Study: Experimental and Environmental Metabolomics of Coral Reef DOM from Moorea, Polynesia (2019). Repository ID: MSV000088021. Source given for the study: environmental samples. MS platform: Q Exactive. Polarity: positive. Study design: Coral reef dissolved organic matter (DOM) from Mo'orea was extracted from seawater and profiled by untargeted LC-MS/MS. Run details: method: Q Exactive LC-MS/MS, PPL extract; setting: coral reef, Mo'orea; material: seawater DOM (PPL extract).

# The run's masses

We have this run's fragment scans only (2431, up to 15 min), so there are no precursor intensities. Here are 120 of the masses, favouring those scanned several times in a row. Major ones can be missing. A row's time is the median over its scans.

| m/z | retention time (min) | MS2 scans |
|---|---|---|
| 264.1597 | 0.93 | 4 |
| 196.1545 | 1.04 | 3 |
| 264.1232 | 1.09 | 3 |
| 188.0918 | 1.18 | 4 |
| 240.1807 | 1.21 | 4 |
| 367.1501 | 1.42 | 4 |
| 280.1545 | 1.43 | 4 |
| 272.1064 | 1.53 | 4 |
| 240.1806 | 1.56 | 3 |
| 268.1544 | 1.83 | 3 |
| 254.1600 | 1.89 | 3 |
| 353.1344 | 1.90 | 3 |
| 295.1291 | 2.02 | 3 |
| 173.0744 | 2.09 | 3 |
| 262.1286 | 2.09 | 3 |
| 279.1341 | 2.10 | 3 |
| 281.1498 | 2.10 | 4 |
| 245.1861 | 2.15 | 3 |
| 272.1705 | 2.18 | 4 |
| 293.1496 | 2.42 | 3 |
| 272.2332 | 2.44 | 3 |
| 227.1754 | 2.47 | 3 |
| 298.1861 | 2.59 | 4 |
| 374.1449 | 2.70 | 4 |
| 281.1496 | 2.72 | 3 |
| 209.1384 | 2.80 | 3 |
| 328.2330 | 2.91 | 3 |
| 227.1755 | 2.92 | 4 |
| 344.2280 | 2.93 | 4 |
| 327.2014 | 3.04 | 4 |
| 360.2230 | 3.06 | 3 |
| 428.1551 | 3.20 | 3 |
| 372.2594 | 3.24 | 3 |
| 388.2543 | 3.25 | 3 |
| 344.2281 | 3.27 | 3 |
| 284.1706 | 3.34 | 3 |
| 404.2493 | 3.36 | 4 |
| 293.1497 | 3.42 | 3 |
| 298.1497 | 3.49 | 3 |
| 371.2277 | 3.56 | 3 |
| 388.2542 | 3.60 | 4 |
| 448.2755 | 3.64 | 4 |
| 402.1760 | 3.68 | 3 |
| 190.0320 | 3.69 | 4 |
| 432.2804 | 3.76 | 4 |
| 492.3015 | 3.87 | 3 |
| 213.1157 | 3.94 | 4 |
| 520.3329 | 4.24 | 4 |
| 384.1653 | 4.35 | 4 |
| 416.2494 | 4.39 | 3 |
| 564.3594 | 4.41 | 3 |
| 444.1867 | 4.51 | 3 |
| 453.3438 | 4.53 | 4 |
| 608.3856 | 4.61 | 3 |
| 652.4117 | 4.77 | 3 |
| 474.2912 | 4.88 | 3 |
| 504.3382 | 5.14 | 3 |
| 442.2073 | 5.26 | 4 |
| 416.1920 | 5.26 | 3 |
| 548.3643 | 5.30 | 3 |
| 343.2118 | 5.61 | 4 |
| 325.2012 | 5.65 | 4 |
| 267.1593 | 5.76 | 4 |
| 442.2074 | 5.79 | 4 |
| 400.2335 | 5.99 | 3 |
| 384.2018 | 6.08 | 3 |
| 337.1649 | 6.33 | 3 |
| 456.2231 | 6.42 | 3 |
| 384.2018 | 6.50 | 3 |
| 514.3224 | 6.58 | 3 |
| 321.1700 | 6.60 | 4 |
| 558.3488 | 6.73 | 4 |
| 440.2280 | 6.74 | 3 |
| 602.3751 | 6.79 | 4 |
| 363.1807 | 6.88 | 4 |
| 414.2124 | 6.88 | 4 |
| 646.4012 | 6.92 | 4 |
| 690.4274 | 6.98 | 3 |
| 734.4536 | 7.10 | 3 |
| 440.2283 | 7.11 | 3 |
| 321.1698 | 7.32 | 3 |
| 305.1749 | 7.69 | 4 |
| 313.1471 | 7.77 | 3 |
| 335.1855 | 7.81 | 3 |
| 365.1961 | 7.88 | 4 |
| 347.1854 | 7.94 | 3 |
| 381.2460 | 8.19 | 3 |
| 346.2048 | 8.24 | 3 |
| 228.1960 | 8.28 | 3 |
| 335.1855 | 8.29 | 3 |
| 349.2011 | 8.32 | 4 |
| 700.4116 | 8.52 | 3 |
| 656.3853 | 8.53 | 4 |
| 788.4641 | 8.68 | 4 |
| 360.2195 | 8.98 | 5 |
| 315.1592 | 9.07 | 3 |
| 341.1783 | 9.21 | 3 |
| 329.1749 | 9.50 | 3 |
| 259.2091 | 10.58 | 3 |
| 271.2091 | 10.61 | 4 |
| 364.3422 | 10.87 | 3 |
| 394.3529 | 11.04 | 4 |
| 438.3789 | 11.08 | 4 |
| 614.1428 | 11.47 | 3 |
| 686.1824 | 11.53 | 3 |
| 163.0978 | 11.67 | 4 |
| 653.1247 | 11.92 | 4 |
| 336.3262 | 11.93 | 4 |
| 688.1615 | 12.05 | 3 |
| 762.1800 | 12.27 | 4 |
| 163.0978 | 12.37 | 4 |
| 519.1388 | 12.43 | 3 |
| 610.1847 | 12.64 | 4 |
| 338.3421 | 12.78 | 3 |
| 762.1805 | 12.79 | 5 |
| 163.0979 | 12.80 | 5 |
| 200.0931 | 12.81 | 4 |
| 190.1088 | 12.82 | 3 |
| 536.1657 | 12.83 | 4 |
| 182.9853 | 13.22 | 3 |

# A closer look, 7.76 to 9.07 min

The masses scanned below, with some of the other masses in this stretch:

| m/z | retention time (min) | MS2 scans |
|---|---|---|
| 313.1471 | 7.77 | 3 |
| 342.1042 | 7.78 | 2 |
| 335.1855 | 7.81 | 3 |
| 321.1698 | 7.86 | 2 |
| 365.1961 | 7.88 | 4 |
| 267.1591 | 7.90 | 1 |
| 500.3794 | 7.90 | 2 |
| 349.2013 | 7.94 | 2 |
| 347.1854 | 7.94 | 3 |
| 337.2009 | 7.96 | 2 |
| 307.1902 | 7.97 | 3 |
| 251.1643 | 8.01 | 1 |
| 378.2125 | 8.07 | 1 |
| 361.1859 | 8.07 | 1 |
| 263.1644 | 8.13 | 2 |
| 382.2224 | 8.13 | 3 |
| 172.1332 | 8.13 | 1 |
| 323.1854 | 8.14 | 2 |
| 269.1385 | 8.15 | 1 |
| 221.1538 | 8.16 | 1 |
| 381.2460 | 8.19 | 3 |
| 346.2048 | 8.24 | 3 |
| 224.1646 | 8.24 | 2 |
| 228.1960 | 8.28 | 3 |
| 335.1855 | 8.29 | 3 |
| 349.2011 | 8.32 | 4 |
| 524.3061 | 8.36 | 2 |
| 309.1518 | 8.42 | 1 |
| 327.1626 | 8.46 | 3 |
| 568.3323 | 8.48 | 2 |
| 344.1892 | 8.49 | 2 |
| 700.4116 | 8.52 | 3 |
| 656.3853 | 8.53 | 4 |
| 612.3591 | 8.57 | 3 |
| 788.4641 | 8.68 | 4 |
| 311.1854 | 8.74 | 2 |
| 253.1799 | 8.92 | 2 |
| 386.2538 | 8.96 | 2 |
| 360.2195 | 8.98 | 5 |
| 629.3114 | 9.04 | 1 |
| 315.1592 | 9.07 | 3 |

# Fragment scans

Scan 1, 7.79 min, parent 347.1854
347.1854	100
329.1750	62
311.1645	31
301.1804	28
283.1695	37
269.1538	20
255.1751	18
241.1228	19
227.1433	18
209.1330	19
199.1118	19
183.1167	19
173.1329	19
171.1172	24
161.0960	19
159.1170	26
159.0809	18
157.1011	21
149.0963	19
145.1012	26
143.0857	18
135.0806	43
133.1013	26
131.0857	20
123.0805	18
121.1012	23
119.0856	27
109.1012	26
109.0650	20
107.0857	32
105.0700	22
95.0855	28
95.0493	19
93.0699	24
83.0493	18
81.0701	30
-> Composition C20H27O5+; not identified further.
Assigned peaks:
- 81.0701: C6H9+
- 83.0493: C5H7O+
- 93.0699: C7H9+
- 95.0493: C6H7O+
- 95.0855: C7H11+
- 105.0700: C8H9+
- 107.0857: C8H11+
- 109.0650: C7H9O+
- 109.1012: C8H13+
- 119.0856: C9H11+
- 121.1012: C9H13+
- 123.0805: C8H11O+
- 131.0857: C10H11+
- 133.1013: C10H13+
- 135.0806: C9H11O+
- 143.0857: C11H11+
- 145.1012: C11H13+
- 149.0963: C10H13O+
- 157.1011: C12H13+
- 159.0809: C11H11O+
- 159.1170: C12H15+
- 161.0960: C11H13O+
- 171.1172: C13H15+
- 173.1329: C13H17+
- 183.1167: C14H15+
- 199.1118: C14H15O+
- 209.1330: C16H17+
- 227.1433: C16H19O+
- 241.1228: C16H17O2+
- 255.1751: C18H23O+ loss of C2H4O4
- 269.1538: C18H21O2+ loss of C2H6O3
- 283.1695: C19H23O2+ loss of CH2O2 + H2O
- 301.1804: C19H25O3+ loss of CH2O2
- 311.1645: C20H23O3+ loss of 2 H2O
- 329.1750: C20H25O4+ loss of H2O
- 347.1854: C20H27O5+ (precursor)

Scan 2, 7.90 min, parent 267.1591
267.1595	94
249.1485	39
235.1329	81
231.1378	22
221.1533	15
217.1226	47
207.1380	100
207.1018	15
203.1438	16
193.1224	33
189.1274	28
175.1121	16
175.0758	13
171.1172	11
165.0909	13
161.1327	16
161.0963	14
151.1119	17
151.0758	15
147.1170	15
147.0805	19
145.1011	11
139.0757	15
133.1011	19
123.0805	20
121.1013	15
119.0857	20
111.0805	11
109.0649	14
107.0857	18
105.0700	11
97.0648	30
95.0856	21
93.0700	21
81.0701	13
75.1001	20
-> Level 3: related to the [M+H]+ ion of Methyl jasmonate, CCC=CCC1C(=O)CCC1CC(=O)OC, with +C2H2O (+42.0106 Da). 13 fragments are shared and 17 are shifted. Likely C15H22O4, observed as [M+H]+. The scaffold is a hypothesis.
Assigned peaks:
- 81.0701: C6H9+
- 93.0700: C7H9+
- 95.0856: C7H11+
- 97.0648: C6H9O+
- 105.0700: C8H9+
- 107.0857: C8H11+
- 109.0649: C7H9O+
- 111.0805: C7H11O+
- 119.0857: C9H11+
- 121.1013: C9H13+
- 123.0805: C8H11O+
- 133.1011: C10H13+
- 139.0757: C8H11O2+
- 147.0805: C10H11O+
- 147.1170: C11H15+
- 151.0758: C9H11O2+
- 151.1119: C10H15O+
- 161.0963: C11H13O+
- 161.1327: C12H17+
- 165.0909: C10H13O2+
- 175.1121: C12H15O+ loss of C3H8O3
- 189.1274: C13H17O+ loss of C2H6O3
- 193.1224: C12H17O2+ loss of C3H6O2
- 203.1438: C14H19O+ loss of CH2O2 + H2O
- 207.1018: C12H15O3+ loss of C3H8O
- 207.1380: C13H19O2+ loss of C2H4O2
- 217.1226: C14H17O2+
- 231.1378: C15H19O2+ loss of 2 H2O
- 235.1329: C14H19O3+ loss of CH4O
- 249.1485: C15H21O3+ loss of H2O
- 267.1595: C15H23O4+ (precursor)

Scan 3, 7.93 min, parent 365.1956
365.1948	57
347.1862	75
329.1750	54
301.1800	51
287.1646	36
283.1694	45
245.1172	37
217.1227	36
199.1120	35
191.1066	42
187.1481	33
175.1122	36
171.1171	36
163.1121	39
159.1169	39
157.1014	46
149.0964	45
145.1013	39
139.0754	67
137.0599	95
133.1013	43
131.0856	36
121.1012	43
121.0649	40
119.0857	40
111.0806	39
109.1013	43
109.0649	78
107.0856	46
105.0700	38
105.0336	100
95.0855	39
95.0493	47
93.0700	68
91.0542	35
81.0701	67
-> Composition C20H29O6+; not identified further.
Assigned peaks:
- 81.0701: C6H9+
- 91.0542: C7H7+
- 93.0700: C7H9+
- 95.0493: C6H7O+
- 95.0855: C7H11+
- 105.0336: C7H5O+
- 105.0700: C8H9+
- 107.0856: C8H11+
- 109.0649: C7H9O+
- 109.1013: C8H13+
- 111.0806: C7H11O+
- 119.0857: C9H11+
- 121.0649: C8H9O+
- 121.1012: C9H13+
- 131.0856: C10H11+
- 133.1013: C10H13+
- 137.0599: C8H9O2+
- 139.0754: C8H11O2+
- 145.1013: C11H13+
- 149.0964: C10H13O+
- 157.1014: C12H13+
- 159.1169: C12H15+
- 163.1121: C11H15O+
- 171.1171: C13H15+
- 175.1122: C12H15O+
- 187.1481: C14H19+
- 191.1066: C12H15O2+
- 199.1120: C14H15O+
- 217.1227: C14H17O2+
- 245.1172: C15H17O3+
- 283.1694: C19H23O2+
- 287.1646: C18H23O3+ loss of C2H6O3
- 301.1800: C19H25O3+ loss of CH2O2 + H2O
- 329.1750: C20H25O4+ loss of 2 H2O
- 347.1862: C20H27O5+ loss of H2O
- 365.1948: C20H29O6+ (precursor)

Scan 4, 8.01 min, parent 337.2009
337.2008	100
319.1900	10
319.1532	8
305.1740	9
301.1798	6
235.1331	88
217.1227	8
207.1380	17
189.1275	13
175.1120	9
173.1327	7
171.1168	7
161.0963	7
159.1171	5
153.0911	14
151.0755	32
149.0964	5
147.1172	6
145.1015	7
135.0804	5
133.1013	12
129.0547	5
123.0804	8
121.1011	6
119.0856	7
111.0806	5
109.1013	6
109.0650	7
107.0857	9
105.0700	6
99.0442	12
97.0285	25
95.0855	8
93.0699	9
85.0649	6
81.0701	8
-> Composition C19H29O5+; not identified further.
Assigned peaks:
- 81.0701: C6H9+
- 85.0649: C5H9O+
- 93.0699: C7H9+
- 95.0855: C7H11+
- 97.0285: C5H5O2+
- 99.0442: C5H7O2+
- 105.0700: C8H9+
- 107.0857: C8H11+
- 109.0650: C7H9O+
- 109.1013: C8H13+
- 111.0806: C7H11O+
- 119.0856: C9H11+
- 121.1011: C9H13+
- 123.0804: C8H11O+
- 129.0547: C6H9O3+
- 133.1013: C10H13+
- 135.0804: C9H11O+
- 145.1015: C11H13+
- 147.1172: C11H15+
- 149.0964: C10H13O+
- 151.0755: C9H11O2+
- 153.0911: C9H13O2+
- 159.1171: C12H15+
- 161.0963: C11H13O+
- 171.1168: C13H15+
- 173.1327: C13H17+
- 175.1120: C12H15O+
- 189.1275: C13H17O+
- 207.1380: C13H19O2+
- 217.1227: C14H17O2+
- 235.1331: C14H19O3+
- 301.1798: C19H25O3+ loss of 2 H2O
- 319.1900: C19H27O4+ loss of H2O
- 337.2008: C19H29O5+ (precursor)

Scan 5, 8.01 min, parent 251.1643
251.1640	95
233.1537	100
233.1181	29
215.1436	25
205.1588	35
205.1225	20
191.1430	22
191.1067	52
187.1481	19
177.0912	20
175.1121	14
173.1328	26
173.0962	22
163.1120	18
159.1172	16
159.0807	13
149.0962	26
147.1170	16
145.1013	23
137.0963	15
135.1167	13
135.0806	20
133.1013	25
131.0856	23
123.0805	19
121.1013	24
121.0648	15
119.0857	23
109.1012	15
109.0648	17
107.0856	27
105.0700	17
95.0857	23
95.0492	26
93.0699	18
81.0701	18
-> C15H23O3+; most likely C15H22O3 as [M+H]+. No structure assigned.
Assigned peaks:
- 81.0701: C6H9+
- 93.0699: C7H9+
- 95.0492: C6H7O+
- 95.0857: C7H11+
- 105.0700: C8H9+
- 107.0856: C8H11+
- 109.0648: C7H9O+
- 109.1012: C8H13+
- 119.0857: C9H11+
- 121.0648: C8H9O+
- 121.1013: C9H13+
- 123.0805: C8H11O+
- 131.0856: C10H11+
- 133.1013: C10H13+
- 135.0806: C9H11O+
- 135.1167: C10H15+
- 137.0963: C9H13O+
- 145.1013: C11H13+
- 147.1170: C11H15+
- 149.0962: C10H13O+
- 159.1172: C12H15+ loss of C3H8O3
- 163.1120: C11H15O+ loss of C4H8O2
- 173.0962: C12H13O+
- 173.1328: C13H17+ loss of C2H6O3
- 175.1121: C12H15O+ loss of C3H8O2
- 177.0912: C11H13O2+ loss of C4H10O
- 187.1481: C14H19+ loss of CH2O2 + H2O
- 191.1067: C12H15O2+ loss of C3H8O
- 191.1430: C13H19O+ loss of C2H4O2
- 205.1225: C13H17O2+ loss of C2H6O
- 205.1588: C14H21O+ loss of CH2O2
- 215.1436: C15H19O+ loss of 2 H2O
- 233.1537: C15H21O2+ loss of H2O
- 251.1640: C15H23O3+ (precursor)

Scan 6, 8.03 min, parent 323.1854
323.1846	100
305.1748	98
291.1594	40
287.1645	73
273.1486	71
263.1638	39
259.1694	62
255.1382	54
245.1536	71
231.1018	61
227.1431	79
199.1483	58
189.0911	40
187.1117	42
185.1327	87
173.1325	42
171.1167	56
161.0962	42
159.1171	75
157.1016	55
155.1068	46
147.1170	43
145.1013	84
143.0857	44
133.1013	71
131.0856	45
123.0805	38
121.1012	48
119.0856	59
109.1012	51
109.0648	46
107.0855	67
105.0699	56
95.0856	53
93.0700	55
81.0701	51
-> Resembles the [M+H]+ spectrum of Verrucarol (CC1=CC2OC3CC(O)C(C)(C2(CO)CC1)C31CO1, m/z 267.1591); the precursor differs by +C3H4O. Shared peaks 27, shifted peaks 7. Likely C18H26O5, observed as [M+H]+. The formula is firmer than the structure.
Assigned peaks:
- 81.0701: C6H9+
- 93.0700: C7H9+
- 95.0856: C7H11+
- 105.0699: C8H9+
- 107.0855: C8H11+
- 109.0648: C7H9O+
- 109.1012: C8H13+
- 119.0856: C9H11+
- 121.1012: C9H13+
- 123.0805: C8H11O+
- 131.0856: C10H11+
- 133.1013: C10H13+
- 143.0857: C11H11+
- 145.1013: C11H13+
- 147.1170: C11H15+
- 157.1016: C12H13+
- 159.1171: C12H15+
- 161.0962: C11H13O+
- 171.1167: C13H15+
- 173.1325: C13H17+
- 185.1327: C14H17+
- 187.1117: C13H15O+
- 227.1431: C16H19O+
- 245.1536: C16H21O2+ loss of C2H6O3
- 259.1694: C17H23O2+ loss of CH2O2 + H2O
- 287.1645: C18H23O3+ loss of 2 H2O
- 305.1748: C18H25O4+ loss of H2O
- 323.1846: C18H27O5+ (precursor)

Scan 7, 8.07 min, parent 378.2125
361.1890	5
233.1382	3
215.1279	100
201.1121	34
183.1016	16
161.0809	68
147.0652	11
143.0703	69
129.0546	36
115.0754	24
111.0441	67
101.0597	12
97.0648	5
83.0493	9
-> C17H32NO8+; most likely C17H28O8 as [M+NH4]+. No structure assigned. Likely class: Carboxylic acids and derivatives.
Assigned peaks:
- 83.0493: C5H7O+
- 97.0648: C6H9O+
- 101.0597: C5H9O2+
- 111.0441: C6H7O2+
- 115.0754: C6H11O2+
- 129.0546: C6H9O3+
- 143.0703: C7H11O3+
- 147.0652: C6H11O4+
- 161.0809: C7H13O4+
- 183.1016: C10H15O3+
- 201.1121: C10H17O4+
- 215.1279: C11H19O4+
Structure candidates for C17H28O8 [M+NH4]+, most likely first:
- COC(=O)CCCCC(=O)OCCCCOC(=O)CCCCC(=O)O (in silico): 7%
- O=C(O)CCCCCC(=O)OCCCCOC(=O)CCCCC(=O)O (in silico): 4%
- other: 89%

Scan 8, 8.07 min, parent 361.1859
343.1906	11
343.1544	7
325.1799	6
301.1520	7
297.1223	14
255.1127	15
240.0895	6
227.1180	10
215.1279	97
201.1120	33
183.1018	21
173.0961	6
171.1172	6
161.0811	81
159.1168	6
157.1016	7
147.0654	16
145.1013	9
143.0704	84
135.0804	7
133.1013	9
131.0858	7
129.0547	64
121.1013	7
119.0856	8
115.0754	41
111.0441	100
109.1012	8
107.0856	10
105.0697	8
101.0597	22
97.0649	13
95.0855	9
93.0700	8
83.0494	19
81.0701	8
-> Elutes with scan 7, and together they fit one molecule, C17H28O8, as [M+NH4]+ there and [M+H]+ here. That would make the ion C17H29O8+.
Assigned peaks:
- 81.0701: C6H9+
- 83.0494: C5H7O+
- 93.0700: C7H9+
- 95.0855: C7H11+
- 97.0649: C6H9O+
- 101.0597: C5H9O2+
- 105.0697: C8H9+
- 107.0856: C8H11+
- 109.1012: C8H13+
- 111.0441: C6H7O2+
- 115.0754: C6H11O2+
- 119.0856: C9H11+
- 121.1013: C9H13+
- 129.0547: C6H9O3+
- 131.0858: C10H11+
- 133.1013: C10H13+
- 135.0804: C9H11O+
- 143.0704: C7H11O3+
- 145.1013: C11H13+
- 147.0654: C6H11O4+
- 157.1016: C12H13+
- 159.1168: C12H15+
- 161.0811: C7H13O4+
- 171.1172: C13H15+
- 173.0961: C12H13O+
- 183.1018: C10H15O3+
- 201.1120: C10H17O4+
- 215.1279: C11H19O4+

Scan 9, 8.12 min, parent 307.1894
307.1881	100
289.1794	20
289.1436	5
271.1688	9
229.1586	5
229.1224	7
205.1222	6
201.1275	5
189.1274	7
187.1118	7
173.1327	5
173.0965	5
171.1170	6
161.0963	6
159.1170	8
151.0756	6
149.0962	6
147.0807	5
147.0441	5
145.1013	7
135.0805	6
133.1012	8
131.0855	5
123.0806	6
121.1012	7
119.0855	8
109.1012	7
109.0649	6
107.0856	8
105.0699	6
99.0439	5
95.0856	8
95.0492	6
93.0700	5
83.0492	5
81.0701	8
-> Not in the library, but it fragments like parthenolide (C=C1C(=O)OC2C1CCC(C)=CCCC1(C)OC21) offset by +58.0419 = +C3H6O. (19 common, 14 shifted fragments) So [M+H]+ of C18H26O4. The scaffold is a hypothesis.
Assigned peaks:
- 81.0701: C6H9+
- 93.0700: C7H9+
- 95.0856: C7H11+
- 105.0699: C8H9+
- 107.0856: C8H11+
- 109.0649: C7H9O+
- 109.1012: C8H13+
- 119.0855: C9H11+
- 121.1012: C9H13+
- 123.0806: C8H11O+
- 131.0855: C10H11+
- 133.1012: C10H13+
- 145.1013: C11H13+
- 147.0807: C10H11O+
- 149.0962: C10H13O+
- 151.0756: C9H11O2+
- 159.1170: C12H15+
- 161.0963: C11H13O+
- 171.1170: C13H15+
- 173.0965: C12H13O+
- 187.1118: C13H15O+
- 189.1274: C13H17O+
- 201.1275: C14H17O+
- 205.1222: C13H17O2+
- 229.1224: C15H17O2+
- 229.1586: C16H21O+ loss of C2H6O3
- 271.1688: C18H23O2+ loss of 2 H2O
- 289.1794: C18H25O3+ loss of H2O
- 307.1881: C18H27O4+ (precursor)

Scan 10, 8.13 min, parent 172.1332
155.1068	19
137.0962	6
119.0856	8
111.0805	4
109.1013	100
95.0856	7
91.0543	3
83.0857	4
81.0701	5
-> C9H18NO2+; most likely C9H14O2 as [M+NH4]+. No structure assigned.
Assigned peaks:
- 81.0701: C6H9+ loss of C3H9NO2
- 83.0857: C6H11+ loss of C3H7NO2
- 95.0856: C7H11+ loss of C2H7NO2
- 109.1013: C8H13+ loss of CH5NO2
- 111.0805: C7H11O+ loss of C2H7NO
- 119.0856: C9H11+ loss of 2 H2O + NH3
- 137.0962: C9H13O+ loss of H2O + NH3
- 155.1068: C9H15O2+ loss of NH3

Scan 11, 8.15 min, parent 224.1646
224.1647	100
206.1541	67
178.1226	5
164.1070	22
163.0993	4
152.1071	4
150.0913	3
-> Composition C13H22NO2+; not identified further.
Assigned peaks:
- 150.0913: C9H12NO+ loss of C4H10O
- 152.1071: C9H14NO+ loss of C4H8O
- 164.1070: C10H14NO+ loss of C3H8O
- 178.1226: C11H16NO+ loss of C2H6O
- 206.1541: C13H20NO+ loss of H2O
- 224.1647: C13H22NO2+ (precursor)

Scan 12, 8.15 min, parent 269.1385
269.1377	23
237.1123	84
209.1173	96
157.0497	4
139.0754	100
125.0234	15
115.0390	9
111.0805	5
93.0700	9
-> C14H21O5+; most likely C14H20O5 as [M+H]+. No structure assigned.
Assigned peaks:
- 93.0700: C7H9+
- 111.0805: C7H11O+
- 115.0390: C5H7O3+
- 125.0234: C6H5O3+
- 139.0754: C8H11O2+
- 209.1173: C12H17O3+ loss of C2H4O2
- 237.1123: C13H17O4+ loss of CH4O
- 269.1377: C14H21O5+ (precursor)

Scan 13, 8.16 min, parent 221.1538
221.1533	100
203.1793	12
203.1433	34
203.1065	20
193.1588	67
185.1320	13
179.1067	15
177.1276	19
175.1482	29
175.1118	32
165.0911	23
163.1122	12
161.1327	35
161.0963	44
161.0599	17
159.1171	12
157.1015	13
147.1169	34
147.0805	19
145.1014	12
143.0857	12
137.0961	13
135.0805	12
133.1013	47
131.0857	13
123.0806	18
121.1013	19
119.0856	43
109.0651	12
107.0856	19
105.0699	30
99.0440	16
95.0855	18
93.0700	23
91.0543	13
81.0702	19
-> Composition C14H21O2+; not identified further.
Assigned peaks:
- 81.0702: C6H9+
- 91.0543: C7H7+
- 93.0700: C7H9+
- 95.0855: C7H11+
- 99.0440: C5H7O2+
- 105.0699: C8H9+
- 107.0856: C8H11+
- 109.0651: C7H9O+
- 119.0856: C9H11+
- 121.1013: C9H13+
- 123.0806: C8H11O+ loss of C6H10O
- 131.0857: C10H11+ loss of C4H10O2
- 133.1013: C10H13+ loss of C4H8O2
- 135.0805: C9H11O+ loss of C5H10O
- 137.0961: C9H13O+ loss of C5H8O
- 143.0857: C11H11+
- 145.1014: C11H13+ loss of C3H8O2
- 147.0805: C10H11O+ loss of C4H10O
- 147.1169: C11H15+ loss of C3H6O2
- 157.1015: C12H13+
- 159.1171: C12H15+ loss of C2H6O2
- 161.0963: C11H13O+ loss of C3H8O
- 161.1327: C12H17+ loss of C2H4O2
- 163.1122: C11H15O+ loss of C3H6O
- 165.0911: C10H13O2+ loss of C4H8
- 175.1118: C12H15O+ loss of C2H6O
- 175.1482: C13H19+ loss of CH2O2
- 177.1276: C12H17O+ loss of C2H4O
- 179.1067: C11H15O2+ loss of C3H6
- 185.1320: C14H17+ loss of 2 H2O
- 193.1588: C13H21O+ loss of CO
- 203.1433: C14H19O+ loss of H2O
- 221.1533: C14H21O2+ (precursor)

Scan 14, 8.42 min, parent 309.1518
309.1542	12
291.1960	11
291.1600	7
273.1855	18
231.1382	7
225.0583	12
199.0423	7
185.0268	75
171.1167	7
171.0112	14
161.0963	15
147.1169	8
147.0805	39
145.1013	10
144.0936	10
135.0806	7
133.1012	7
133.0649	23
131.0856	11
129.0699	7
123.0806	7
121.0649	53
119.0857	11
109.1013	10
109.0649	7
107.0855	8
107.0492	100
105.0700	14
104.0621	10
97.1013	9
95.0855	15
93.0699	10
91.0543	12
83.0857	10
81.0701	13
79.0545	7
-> Composition C17H25O3S+; not identified further. May be an in-source fragment.
Assigned peaks:
- 79.0545: C6H7+
- 81.0701: C6H9+
- 83.0857: C6H11+
- 91.0543: C7H7+
- 93.0699: C7H9+
- 95.0855: C7H11+
- 97.1013: C7H13+
- 104.0621: C8H8+•
- 105.0700: C8H9+
- 107.0492: C7H7O+
- 107.0855: C8H11+
- 109.0649: C7H9O+
- 109.1013: C8H13+
- 119.0857: C9H11+
- 121.0649: C8H9O+
- 123.0806: C8H11O+
- 129.0699: C10H9+
- 131.0856: C10H11+
- 133.0649: C9H9O+
- 133.1012: C10H13+
- 135.0806: C9H11O+
- 144.0936: C11H12+•
- 145.1013: C11H13+
- 147.0805: C10H11O+
- 147.1169: C11H15+
- 161.0963: C11H13O+
- 171.0112: C7H7O3S+
- 171.1167: C13H15+
- 185.0268: C8H9O3S+
- 199.0423: C9H11O3S+
- 225.0583: C11H13O3S+ loss of C6H12
- 231.1382: C15H19O2+ loss of C2H6OS
- 309.1542: C17H25O3S+ (precursor)

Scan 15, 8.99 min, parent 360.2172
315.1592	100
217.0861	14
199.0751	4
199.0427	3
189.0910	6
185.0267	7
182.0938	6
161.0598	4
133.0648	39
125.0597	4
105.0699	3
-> Composition C21H30NO4+; not identified further.
Assigned peaks:
- 125.0597: C7H9O2+
- 133.0648: C9H9O+
- 189.0910: C12H13O2+
- 199.0751: C13H11O2+
- 217.0861: C13H13O3+
- 315.1592: C19H23O4+ loss of C2H7N

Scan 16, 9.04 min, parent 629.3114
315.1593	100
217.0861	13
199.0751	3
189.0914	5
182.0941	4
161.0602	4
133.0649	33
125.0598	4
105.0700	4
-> Composition C38H45O8+; not identified further.
Assigned peaks:
- 125.0598: C7H9O2+
- 133.0649: C9H9O+
- 189.0914: C12H13O2+
- 217.0861: C13H13O3+
- 315.1593: C19H23O4+

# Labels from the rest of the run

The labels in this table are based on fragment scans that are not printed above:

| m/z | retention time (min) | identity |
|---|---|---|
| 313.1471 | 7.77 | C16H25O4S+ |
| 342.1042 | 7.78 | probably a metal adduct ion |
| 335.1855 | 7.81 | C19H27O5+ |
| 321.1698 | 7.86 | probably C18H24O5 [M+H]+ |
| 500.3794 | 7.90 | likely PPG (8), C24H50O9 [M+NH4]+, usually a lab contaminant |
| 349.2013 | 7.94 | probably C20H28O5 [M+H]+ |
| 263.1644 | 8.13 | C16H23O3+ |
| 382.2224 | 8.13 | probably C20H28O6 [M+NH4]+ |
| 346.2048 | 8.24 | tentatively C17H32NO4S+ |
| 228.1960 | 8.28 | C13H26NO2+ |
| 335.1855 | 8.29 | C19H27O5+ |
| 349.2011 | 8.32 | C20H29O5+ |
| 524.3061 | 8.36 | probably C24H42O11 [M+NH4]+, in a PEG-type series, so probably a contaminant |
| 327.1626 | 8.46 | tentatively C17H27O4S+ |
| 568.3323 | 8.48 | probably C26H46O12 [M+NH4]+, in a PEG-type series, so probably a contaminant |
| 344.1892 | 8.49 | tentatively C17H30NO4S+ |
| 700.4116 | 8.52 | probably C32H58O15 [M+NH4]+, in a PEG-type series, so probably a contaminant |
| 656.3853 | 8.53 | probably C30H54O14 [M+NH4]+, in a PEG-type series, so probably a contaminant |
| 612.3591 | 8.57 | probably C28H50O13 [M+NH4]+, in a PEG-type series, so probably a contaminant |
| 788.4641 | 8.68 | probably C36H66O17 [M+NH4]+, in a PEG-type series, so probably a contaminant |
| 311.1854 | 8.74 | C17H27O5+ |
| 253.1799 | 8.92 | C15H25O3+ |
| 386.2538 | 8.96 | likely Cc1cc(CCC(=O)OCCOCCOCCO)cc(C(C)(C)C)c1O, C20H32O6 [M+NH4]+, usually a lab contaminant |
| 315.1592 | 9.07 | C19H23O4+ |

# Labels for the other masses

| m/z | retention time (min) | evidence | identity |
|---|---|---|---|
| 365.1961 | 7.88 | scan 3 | C20H29O6+ |
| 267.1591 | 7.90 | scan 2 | probably C15H22O4 [M+H]+ |
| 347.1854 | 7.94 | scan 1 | C20H27O5+ |
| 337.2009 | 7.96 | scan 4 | C19H29O5+ |
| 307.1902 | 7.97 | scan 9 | probably C18H26O4 [M+H]+ |
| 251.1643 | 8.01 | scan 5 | probably C15H22O3 [M+H]+ |
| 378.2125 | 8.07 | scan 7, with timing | probably [M+NH4]+ of the molecule that gives 361.1859 (C17H28O8) |
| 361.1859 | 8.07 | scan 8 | probably C17H28O8 [M+H]+ |
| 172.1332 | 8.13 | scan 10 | probably C9H14O2 [M+NH4]+ |
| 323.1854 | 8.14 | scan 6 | probably C18H26O5 [M+H]+ |
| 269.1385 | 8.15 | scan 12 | probably C14H20O5 [M+H]+ |
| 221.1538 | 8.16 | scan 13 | C14H21O2+ |
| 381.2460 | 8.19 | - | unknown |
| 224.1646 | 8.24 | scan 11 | C13H22NO2+ |
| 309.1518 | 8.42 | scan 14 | probably C17H25O3S+ |
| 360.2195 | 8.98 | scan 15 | C21H30NO4+ |
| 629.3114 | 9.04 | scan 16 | C38H45O8+ |

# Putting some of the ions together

- At 8.07 min, 2 masses probably come from one molecule, C17H28O8: 361.1859 [M+H]+ and 378.2125 [M+NH4]+.